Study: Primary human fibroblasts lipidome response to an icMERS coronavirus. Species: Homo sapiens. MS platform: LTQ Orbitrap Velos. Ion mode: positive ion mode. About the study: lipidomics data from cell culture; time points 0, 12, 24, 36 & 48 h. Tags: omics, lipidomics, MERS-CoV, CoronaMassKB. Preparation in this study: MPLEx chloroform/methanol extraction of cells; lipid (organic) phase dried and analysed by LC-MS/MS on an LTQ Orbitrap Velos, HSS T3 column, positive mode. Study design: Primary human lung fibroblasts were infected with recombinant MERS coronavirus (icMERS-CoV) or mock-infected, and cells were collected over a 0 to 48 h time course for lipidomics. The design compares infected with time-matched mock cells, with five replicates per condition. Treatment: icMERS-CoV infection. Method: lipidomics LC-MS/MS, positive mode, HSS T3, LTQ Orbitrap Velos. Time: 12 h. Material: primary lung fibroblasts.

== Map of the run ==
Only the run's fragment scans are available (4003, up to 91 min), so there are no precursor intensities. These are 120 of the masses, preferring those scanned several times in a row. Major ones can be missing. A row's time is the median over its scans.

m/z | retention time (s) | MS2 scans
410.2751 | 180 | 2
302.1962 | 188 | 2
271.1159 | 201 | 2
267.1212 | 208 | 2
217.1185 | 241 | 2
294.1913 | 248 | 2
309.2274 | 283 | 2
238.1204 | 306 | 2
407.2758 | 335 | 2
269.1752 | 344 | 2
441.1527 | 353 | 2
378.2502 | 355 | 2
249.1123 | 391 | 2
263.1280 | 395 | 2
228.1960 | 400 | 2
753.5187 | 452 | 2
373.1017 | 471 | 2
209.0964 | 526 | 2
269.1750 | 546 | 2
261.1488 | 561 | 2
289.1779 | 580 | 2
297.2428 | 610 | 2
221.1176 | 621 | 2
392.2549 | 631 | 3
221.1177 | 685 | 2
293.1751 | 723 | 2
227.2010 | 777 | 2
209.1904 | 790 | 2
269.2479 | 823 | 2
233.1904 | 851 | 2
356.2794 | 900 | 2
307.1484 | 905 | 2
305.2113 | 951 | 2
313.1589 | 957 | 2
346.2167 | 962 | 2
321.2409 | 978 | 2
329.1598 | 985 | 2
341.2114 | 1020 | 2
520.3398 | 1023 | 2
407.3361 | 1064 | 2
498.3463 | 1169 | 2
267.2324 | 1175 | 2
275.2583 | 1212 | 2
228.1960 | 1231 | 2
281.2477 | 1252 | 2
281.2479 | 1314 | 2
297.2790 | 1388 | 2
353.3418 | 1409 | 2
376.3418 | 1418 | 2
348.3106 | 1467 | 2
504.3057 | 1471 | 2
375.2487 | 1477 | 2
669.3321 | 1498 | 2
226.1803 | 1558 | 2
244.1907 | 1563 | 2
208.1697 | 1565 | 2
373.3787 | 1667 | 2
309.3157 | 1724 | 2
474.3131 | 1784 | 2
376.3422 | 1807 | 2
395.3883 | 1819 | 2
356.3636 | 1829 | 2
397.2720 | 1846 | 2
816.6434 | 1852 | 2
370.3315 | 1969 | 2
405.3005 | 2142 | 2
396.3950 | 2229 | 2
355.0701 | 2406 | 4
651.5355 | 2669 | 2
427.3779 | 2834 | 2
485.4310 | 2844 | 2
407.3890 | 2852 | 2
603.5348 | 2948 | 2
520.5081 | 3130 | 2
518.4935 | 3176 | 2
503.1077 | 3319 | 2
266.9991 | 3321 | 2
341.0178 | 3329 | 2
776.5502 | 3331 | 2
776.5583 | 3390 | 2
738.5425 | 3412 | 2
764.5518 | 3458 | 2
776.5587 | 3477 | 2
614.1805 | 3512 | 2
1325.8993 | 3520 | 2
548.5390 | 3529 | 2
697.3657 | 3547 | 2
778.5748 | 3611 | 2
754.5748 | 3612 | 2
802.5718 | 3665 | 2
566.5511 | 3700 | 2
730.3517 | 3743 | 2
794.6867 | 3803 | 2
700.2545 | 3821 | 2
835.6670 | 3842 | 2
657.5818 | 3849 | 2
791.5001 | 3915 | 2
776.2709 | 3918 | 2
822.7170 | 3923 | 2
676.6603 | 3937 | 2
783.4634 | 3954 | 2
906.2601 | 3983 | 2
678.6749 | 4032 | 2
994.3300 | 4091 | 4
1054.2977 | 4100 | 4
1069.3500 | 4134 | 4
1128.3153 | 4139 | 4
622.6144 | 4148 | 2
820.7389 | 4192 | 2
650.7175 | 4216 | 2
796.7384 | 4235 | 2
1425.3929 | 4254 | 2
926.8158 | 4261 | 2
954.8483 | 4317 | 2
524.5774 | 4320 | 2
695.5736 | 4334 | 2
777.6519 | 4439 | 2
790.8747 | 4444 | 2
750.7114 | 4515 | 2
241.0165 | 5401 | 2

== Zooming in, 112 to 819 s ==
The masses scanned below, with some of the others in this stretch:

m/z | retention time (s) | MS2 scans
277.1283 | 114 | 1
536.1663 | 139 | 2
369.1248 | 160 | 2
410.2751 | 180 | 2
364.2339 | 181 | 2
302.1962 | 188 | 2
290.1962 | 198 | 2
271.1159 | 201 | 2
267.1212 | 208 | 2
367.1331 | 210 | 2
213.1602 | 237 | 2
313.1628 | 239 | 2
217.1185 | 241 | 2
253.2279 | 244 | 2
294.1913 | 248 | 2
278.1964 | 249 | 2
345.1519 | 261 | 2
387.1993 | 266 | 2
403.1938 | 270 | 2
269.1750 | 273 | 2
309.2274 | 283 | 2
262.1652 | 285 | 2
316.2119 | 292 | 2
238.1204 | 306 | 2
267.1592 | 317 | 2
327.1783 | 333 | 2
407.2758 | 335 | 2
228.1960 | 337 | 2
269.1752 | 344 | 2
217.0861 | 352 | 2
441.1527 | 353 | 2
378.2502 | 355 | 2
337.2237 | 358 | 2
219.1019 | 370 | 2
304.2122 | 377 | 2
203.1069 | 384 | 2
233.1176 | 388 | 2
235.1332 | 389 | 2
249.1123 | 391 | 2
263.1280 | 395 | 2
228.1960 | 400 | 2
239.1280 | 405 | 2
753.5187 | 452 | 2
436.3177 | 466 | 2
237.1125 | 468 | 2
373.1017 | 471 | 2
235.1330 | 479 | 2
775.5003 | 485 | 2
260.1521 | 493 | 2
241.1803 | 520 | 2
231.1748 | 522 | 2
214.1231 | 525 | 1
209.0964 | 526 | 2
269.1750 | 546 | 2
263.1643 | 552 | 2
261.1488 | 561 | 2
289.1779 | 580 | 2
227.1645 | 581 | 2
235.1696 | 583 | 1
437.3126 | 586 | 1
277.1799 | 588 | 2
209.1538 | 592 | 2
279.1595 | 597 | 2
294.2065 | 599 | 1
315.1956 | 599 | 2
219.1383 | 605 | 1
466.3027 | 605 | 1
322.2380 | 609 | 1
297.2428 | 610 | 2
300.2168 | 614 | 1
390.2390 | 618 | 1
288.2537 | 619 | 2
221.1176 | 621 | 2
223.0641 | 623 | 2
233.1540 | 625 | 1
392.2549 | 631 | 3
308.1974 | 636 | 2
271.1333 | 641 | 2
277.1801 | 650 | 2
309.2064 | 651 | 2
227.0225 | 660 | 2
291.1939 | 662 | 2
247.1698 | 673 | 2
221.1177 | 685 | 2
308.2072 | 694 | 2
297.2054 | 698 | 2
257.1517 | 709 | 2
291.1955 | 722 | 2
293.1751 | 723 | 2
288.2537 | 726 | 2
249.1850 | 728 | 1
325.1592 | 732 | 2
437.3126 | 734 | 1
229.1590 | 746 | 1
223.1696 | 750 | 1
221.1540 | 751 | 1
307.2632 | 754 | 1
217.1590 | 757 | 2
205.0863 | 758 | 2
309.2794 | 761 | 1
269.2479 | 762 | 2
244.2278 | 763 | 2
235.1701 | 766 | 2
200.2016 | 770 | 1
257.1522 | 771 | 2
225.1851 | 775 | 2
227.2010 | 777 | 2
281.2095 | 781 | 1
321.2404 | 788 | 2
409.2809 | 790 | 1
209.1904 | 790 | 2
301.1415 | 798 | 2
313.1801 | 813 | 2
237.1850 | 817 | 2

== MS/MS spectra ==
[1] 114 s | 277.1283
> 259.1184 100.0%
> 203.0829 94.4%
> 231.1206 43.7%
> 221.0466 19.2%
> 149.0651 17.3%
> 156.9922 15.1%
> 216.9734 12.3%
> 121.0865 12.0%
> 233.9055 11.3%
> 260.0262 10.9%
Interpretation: Mass differences fit H2O to 259.1184. Fragments with one fitting formula: 121.0865 C5H13O3+.

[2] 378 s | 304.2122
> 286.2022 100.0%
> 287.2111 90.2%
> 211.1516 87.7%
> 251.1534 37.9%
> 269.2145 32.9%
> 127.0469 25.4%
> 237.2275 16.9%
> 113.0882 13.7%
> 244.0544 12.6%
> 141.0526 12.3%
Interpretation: Mass differences fit H2O to 286.2022.

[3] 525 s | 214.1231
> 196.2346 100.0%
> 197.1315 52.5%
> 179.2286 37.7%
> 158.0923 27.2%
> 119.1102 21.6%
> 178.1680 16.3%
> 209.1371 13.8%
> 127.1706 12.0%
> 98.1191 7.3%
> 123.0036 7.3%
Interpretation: Tentative composition C14H16NO+. A better scan would help confirm this. Some main peaks are unassigned, so the spectrum may be mixed.

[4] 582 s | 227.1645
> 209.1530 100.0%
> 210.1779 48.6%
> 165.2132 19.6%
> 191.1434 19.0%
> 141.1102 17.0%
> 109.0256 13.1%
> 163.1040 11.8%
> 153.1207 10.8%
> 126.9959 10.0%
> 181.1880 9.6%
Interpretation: Tentative composition C13H23O3+. Some main peaks are unassigned, so the spectrum may be mixed.

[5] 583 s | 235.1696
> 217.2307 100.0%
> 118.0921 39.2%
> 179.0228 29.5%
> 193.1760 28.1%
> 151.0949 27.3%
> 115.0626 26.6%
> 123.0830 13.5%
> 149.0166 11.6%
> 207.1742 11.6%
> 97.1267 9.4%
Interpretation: Tentative composition C15H23O2+. A better scan would help confirm this. Some main peaks are unassigned, so the spectrum may be mixed.

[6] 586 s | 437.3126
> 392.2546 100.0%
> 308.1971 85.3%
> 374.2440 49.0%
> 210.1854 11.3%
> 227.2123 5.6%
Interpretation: Tentative composition C23H41N4O4+.
Peaks:
m/z 210.1854 C13H24NO+
m/z 227.2123 C13H27N2O+
m/z 308.1971 C16H26N3O3+
m/z 374.2440 C21H32N3O3+
m/z 392.2546 C21H34N3O4+ (loss of C2H7N)

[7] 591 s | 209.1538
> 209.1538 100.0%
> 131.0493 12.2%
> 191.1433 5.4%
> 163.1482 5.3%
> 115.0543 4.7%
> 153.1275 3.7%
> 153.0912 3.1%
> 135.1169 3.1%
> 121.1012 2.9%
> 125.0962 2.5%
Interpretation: Likely formula C13H20O2 ([M+H]+, ion C13H21O2+).
Peaks:
m/z 121.1012 C9H13+ (loss of C4H8O2)
m/z 125.0962 C8H13O+ (loss of C5H8O)
m/z 135.1169 C10H15+ (loss of C3H6O2)
m/z 153.0912 C9H13O2+ (loss of C4H8)
m/z 153.1275 C10H17O+ (loss of C3H4O)
m/z 163.1482 C12H19+ (loss of CH2O2)
m/z 191.1433 C13H19O+ (loss of H2O)
m/z 209.1538 C13H21O2+ (precursor)

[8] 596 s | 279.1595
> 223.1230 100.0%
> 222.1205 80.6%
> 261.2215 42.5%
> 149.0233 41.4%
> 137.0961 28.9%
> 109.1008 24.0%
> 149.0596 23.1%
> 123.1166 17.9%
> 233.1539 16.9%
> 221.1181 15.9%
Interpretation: Tentative composition C16H23O4+.
Peaks:
m/z 109.1008 C8H13+
m/z 123.1166 C9H15+
m/z 137.0961 C9H13O+
m/z 149.0233 C8H5O3+
m/z 149.0596 C9H9O2+
m/z 221.1181 C13H17O3+ (loss of C3H6O)
m/z 233.1539 C15H21O2+ (loss of CH2O2)

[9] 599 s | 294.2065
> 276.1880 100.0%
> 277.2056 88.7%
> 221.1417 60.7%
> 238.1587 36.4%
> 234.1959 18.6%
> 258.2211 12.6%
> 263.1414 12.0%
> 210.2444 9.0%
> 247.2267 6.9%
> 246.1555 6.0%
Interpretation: Tentative composition C17H28NO3+.

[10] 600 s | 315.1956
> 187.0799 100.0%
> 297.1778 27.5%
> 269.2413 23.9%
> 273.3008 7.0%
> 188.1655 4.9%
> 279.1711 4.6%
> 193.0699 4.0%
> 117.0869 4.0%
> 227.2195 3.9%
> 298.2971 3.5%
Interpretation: The ion is C20H27O3+. A better scan would help confirm this. Some main peaks are unassigned, so the spectrum may be mixed.

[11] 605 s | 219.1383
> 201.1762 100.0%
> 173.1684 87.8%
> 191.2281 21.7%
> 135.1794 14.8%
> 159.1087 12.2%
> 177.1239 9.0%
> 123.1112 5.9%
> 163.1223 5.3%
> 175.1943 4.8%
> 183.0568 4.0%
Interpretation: The ion is C14H19O2+. A better scan would help confirm this. Some main peaks are unassigned, so the spectrum may be mixed.

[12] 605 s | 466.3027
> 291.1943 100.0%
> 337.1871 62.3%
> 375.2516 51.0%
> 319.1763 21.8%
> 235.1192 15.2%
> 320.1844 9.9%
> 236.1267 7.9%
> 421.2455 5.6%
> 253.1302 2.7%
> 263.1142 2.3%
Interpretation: No annotation.

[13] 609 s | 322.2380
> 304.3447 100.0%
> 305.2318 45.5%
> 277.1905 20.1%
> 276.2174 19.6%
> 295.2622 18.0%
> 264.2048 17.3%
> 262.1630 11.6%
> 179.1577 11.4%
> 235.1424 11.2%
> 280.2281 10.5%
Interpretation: Tentative composition C19H32NO3+. Some main peaks are unassigned, so the spectrum may be mixed.

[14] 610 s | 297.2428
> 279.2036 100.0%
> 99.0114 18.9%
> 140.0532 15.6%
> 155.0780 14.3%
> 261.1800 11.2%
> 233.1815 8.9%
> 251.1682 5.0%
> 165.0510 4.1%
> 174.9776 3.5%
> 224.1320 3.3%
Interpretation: The ion is C18H33O3+. A better scan would help confirm this. Some main peaks are unassigned, so the spectrum may be mixed.

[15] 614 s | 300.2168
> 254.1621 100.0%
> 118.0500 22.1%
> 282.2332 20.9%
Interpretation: The ion is C16H30NO4+. A better scan would help confirm this.

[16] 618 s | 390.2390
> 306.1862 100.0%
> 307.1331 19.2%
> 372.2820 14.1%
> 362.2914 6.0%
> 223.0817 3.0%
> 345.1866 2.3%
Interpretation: The ion is C21H32N3O4+. A better scan would help confirm this.

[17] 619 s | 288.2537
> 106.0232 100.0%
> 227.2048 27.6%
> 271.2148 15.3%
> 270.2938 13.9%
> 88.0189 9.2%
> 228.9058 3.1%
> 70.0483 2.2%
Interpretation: Tentative composition C16H34NO3+. Some main peaks are unassigned, so the spectrum may be mixed.

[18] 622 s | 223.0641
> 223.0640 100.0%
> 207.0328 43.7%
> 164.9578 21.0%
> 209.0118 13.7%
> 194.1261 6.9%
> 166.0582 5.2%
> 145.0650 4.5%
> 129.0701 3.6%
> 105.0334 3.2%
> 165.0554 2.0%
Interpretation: Reads as siloxane background ion.

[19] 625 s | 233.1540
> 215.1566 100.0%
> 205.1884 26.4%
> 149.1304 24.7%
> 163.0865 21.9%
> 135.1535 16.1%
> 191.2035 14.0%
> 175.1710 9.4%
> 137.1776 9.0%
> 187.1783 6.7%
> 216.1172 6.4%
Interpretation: Tentative composition C15H21O2+. A better scan would help confirm this. Some main peaks are unassigned, so the spectrum may be mixed.

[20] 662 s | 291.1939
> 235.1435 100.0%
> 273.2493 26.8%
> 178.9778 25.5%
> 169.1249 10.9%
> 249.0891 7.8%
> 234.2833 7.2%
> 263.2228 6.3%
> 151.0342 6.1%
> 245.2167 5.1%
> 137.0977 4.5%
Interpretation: The ion is C18H27O3+. A better scan would help confirm this. Some main peaks are unassigned, so the spectrum may be mixed.

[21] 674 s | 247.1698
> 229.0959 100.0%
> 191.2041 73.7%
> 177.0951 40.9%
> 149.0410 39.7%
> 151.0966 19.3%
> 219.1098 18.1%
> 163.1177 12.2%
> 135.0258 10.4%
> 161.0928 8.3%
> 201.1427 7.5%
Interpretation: The ion is C16H23O2+. A better scan would help confirm this. Some main peaks are unassigned, so the spectrum may be mixed.

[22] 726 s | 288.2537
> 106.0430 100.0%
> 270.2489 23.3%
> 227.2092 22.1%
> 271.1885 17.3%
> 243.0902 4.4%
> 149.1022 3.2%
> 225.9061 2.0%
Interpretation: Tentative composition C16H34NO3+. A better scan would help confirm this. Some main peaks are unassigned, so the spectrum may be mixed.

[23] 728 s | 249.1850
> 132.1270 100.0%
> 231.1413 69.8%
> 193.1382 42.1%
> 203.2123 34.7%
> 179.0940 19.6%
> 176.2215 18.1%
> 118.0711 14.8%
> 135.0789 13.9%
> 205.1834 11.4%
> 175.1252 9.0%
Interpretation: The ion is C16H25O2+. A better scan would help confirm this. Some main peaks are unassigned, so the spectrum may be mixed.

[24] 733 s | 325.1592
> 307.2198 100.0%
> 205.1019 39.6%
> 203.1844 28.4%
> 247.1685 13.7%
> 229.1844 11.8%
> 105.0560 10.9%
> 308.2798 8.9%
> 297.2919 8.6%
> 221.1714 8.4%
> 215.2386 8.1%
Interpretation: The ion is C24H21O+. A better scan would help confirm this. Some main peaks are unassigned, so the spectrum may be mixed.

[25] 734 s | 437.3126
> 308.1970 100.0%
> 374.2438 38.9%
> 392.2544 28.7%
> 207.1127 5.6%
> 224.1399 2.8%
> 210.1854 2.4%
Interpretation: Tentative composition C23H41N4O4+.
Peaks:
m/z 207.1127 C11H15N2O2+
m/z 308.1970 C16H26N3O3+
m/z 374.2438 C21H32N3O3+
m/z 392.2544 C21H34N3O4+ (loss of C2H7N)

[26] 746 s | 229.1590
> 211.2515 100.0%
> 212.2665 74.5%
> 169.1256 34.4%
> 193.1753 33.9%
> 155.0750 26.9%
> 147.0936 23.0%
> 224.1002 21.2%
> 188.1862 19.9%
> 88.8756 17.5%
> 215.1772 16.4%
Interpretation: The ion is C16H21O+. A better scan would help confirm this. Some main peaks are unassigned, so the spectrum may be mixed.

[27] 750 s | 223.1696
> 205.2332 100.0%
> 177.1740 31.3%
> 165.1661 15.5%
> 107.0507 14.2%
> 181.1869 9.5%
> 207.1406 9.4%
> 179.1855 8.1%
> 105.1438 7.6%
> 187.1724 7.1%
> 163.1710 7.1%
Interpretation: Tentative composition C14H23O2+. A better scan would help confirm this. Some main peaks are unassigned, so the spectrum may be mixed.

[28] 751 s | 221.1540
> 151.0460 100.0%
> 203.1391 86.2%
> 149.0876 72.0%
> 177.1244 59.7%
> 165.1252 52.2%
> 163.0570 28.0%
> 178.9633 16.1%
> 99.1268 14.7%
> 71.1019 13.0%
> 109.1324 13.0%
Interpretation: Tentative composition C14H21O2+. A better scan would help confirm this. Some main peaks are unassigned, so the spectrum may be mixed.

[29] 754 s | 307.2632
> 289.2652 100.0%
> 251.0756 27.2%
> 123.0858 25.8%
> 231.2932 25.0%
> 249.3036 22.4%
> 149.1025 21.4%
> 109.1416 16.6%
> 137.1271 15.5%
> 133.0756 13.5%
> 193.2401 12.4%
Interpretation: The ion is C20H35O2+. A better scan would help confirm this. Some main peaks are unassigned, so the spectrum may be mixed.

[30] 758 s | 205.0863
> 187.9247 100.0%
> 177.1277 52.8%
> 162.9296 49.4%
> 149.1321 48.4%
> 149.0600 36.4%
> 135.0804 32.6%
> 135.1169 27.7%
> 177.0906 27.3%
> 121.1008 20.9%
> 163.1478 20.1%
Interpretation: Tentative composition C12H13O3+. This spectrum alone may not be enough to confirm it.

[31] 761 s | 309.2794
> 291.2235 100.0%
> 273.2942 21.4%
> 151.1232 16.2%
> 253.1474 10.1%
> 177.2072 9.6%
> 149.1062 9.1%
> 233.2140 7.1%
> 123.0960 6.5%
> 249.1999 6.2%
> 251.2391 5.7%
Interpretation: Tentative composition C20H37O2+. A better scan would help confirm this. Some main peaks are unassigned, so the spectrum may be mixed.

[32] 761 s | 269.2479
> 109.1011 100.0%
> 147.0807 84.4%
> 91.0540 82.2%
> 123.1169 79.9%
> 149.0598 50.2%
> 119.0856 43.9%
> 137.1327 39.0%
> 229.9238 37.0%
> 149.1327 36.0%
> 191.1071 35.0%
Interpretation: Likely formula C17H32O2 ([M+H]+, ion C17H33O2+).
Peaks:
m/z 91.0540 C7H7+
m/z 109.1011 C8H13+
m/z 119.0856 C9H11+
m/z 123.1169 C9H15+
m/z 137.1327 C10H17+

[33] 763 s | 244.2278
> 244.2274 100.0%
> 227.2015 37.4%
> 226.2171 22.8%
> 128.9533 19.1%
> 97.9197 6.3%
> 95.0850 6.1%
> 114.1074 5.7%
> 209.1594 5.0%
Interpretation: Tentatively N-lauroylethanolamine, CCCCCCCCCCCC(=O)NCCO or a related isomer (C14H29NO2, [M+H]+).
Ranked candidates for C14H29NO2 [M+H]+:
N-lauroylethanolamine, CCCCCCCCCCCC(=O)NCCO 0.28
N-(3-hydroxypropyl)undecanamide, CCCCCCCCCCC(=O)NCCCO 0.03
not listed 0.69
Peaks:
m/z 95.0850 C7H11+
m/z 226.2171 C14H28NO+ (loss of H2O)
m/z 227.2015 C14H27O2+ (loss of NH3)
m/z 244.2274 C14H30NO2+ (precursor)

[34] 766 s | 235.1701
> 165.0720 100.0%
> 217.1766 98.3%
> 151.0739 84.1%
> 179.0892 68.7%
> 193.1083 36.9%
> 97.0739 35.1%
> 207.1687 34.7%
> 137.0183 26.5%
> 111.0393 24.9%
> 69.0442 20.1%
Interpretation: The ion is C15H23O2+. A better scan would help confirm this. Some main peaks are unassigned, so the spectrum may be mixed.

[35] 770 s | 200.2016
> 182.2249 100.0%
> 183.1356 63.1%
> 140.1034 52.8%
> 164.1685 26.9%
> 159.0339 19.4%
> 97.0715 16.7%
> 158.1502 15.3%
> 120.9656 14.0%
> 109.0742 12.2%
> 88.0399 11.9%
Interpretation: Tentative composition C12H26NO+. A better scan would help confirm this. Some main peaks are unassigned, so the spectrum may be mixed.

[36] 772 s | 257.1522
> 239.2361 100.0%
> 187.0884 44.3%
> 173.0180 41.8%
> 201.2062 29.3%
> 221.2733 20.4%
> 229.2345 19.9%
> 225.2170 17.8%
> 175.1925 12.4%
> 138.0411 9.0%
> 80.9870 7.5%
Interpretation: Tentative composition C15H22NaO2+. Another ion of the same compound would help confirm this. Some main peaks are unassigned, so the spectrum may be mixed.

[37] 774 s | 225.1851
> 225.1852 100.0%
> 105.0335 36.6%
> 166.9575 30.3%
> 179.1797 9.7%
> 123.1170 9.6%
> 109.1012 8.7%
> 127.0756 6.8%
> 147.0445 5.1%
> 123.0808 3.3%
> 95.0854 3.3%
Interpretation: Likely formula C14H24O2 ([M+H]+, ion C14H25O2+).

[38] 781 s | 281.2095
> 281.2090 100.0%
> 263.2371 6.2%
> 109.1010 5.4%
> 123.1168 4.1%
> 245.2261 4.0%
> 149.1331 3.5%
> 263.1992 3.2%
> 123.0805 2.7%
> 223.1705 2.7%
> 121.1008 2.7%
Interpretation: Mass differences fit H2O to 263.1992. Fragments with one fitting formula: 123.1168 C9H15+, 123.0805 C8H11O+, 121.1008 C9H13+, 109.1010 C8H13+.

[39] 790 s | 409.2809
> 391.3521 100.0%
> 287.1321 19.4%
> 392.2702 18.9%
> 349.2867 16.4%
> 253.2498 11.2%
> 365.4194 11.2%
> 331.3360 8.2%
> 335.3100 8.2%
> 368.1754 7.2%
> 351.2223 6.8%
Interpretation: Tentative composition C21H37N4O4+. Another ion of the same compound would help confirm this. Some main peaks are unassigned, so the spectrum may be mixed.

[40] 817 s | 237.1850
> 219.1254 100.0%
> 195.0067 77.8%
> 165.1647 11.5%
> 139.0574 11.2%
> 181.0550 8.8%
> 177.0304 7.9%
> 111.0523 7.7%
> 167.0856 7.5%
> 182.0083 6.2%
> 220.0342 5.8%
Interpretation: Tentative composition C15H25O2+. Some main peaks are unassigned, so the spectrum may be mixed.

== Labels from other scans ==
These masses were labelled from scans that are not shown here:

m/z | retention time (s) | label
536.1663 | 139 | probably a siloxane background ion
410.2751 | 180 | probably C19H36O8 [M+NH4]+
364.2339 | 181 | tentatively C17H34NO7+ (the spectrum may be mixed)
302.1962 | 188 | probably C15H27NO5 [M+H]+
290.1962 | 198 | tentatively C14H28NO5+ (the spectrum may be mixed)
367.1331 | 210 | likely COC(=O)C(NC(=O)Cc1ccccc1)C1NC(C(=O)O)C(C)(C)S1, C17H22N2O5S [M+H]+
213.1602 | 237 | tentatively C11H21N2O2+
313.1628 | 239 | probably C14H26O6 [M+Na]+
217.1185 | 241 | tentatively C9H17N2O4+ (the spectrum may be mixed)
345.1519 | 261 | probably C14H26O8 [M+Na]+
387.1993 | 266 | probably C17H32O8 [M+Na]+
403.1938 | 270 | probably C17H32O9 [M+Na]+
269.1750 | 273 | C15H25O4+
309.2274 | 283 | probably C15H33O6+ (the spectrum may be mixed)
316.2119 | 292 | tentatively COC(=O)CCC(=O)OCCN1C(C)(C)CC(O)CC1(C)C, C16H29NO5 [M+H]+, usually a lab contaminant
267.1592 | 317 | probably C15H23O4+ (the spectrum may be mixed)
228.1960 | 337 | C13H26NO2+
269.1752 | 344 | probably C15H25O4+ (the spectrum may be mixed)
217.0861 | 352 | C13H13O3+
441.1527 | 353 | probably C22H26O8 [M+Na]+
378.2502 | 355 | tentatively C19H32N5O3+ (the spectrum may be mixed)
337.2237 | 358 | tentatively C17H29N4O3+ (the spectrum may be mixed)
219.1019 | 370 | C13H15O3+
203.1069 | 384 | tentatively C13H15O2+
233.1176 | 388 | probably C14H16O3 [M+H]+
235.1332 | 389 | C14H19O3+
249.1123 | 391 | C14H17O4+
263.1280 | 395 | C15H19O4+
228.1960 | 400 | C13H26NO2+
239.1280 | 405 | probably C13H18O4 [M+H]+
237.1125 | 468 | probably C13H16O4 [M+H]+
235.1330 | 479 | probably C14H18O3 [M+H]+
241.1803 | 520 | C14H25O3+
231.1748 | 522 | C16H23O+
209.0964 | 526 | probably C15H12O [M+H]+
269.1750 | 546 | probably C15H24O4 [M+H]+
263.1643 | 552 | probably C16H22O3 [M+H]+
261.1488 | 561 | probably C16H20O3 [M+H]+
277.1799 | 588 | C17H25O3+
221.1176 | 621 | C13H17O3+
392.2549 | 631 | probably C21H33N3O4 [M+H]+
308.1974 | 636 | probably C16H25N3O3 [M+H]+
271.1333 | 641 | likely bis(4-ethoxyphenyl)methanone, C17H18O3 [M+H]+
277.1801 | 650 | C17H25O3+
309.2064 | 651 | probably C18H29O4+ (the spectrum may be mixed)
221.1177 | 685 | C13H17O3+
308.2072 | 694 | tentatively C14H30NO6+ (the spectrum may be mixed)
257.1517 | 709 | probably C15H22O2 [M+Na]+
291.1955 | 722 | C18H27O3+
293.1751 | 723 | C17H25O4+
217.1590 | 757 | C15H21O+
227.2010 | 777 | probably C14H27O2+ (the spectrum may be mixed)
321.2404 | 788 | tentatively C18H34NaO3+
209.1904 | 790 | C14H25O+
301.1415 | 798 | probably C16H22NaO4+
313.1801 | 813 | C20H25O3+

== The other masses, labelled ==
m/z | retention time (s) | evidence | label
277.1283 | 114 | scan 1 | unassigned
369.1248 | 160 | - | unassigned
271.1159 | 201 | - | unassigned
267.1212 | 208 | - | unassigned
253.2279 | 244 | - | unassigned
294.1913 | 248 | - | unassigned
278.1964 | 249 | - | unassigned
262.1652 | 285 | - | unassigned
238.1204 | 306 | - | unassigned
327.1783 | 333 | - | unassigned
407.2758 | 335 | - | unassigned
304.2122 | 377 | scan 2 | unassigned
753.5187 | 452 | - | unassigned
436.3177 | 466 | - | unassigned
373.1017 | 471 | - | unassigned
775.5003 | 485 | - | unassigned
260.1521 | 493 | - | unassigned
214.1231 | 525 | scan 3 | tentatively C14H16NO+ (the spectrum may be mixed)
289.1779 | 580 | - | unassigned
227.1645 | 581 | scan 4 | tentatively C13H23O3+ (the spectrum may be mixed)
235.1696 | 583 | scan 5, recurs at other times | tentatively C15H23O2+ (the spectrum may be mixed) (perhaps background, or a peak's tail)
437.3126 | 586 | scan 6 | tentatively C23H41N4O4+
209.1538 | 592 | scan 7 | probably C13H20O2 [M+H]+
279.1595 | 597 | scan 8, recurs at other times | tentatively C16H23O4+ (perhaps background, or a peak's tail)
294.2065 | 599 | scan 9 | tentatively C17H28NO3+
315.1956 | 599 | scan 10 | probably C20H27O3+ (the spectrum may be mixed)
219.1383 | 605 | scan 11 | probably C14H19O2+ (the spectrum may be mixed)
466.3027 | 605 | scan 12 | unassigned
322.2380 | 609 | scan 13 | tentatively C19H32NO3+ (the spectrum may be mixed)
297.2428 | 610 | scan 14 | probably C18H33O3+ (the spectrum may be mixed)
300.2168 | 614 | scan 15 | probably C16H30NO4+
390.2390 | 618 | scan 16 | probably C21H32N3O4+
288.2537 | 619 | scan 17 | tentatively C16H34NO3+ (the spectrum may be mixed)
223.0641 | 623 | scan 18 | probably a siloxane background ion
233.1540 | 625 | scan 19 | tentatively C15H21O2+ (the spectrum may be mixed)
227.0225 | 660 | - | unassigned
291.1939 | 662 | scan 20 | probably C18H27O3+ (the spectrum may be mixed)
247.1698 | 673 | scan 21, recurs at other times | probably C16H23O2+ (the spectrum may be mixed) (perhaps background, or a peak's tail)
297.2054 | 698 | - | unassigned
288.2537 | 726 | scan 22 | tentatively C16H34NO3+ (the spectrum may be mixed)
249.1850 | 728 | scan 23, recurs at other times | probably C16H25O2+ (the spectrum may be mixed) (perhaps background, or a peak's tail)
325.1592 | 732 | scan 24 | probably C24H21O+ (the spectrum may be mixed)
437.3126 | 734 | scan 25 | tentatively C23H41N4O4+
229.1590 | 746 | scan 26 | probably C16H21O+ (the spectrum may be mixed)
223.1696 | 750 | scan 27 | tentatively C14H23O2+ (the spectrum may be mixed)
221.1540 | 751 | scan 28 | tentatively C14H21O2+ (the spectrum may be mixed)
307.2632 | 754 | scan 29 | probably C20H35O2+ (the spectrum may be mixed)
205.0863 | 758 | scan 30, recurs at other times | tentatively C12H13O3+ (perhaps background, or a peak's tail)
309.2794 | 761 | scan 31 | tentatively C20H37O2+ (the spectrum may be mixed)
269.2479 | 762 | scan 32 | probably C17H32O2 [M+H]+
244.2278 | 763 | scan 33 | tentatively N-lauroylethanolamine or an isomer, C14H29NO2 [M+H]+
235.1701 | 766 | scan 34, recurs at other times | probably C15H23O2+ (the spectrum may be mixed) (perhaps background, or a peak's tail)
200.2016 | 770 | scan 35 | tentatively C12H26NO+ (the spectrum may be mixed)
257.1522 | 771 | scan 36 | tentatively C15H22NaO2+ (the spectrum may be mixed)
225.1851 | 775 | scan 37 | probably C14H24O2 [M+H]+
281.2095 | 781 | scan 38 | unassigned
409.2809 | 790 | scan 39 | tentatively C21H37N4O4+ (the spectrum may be mixed)
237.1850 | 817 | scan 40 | tentatively C15H25O2+ (the spectrum may be mixed)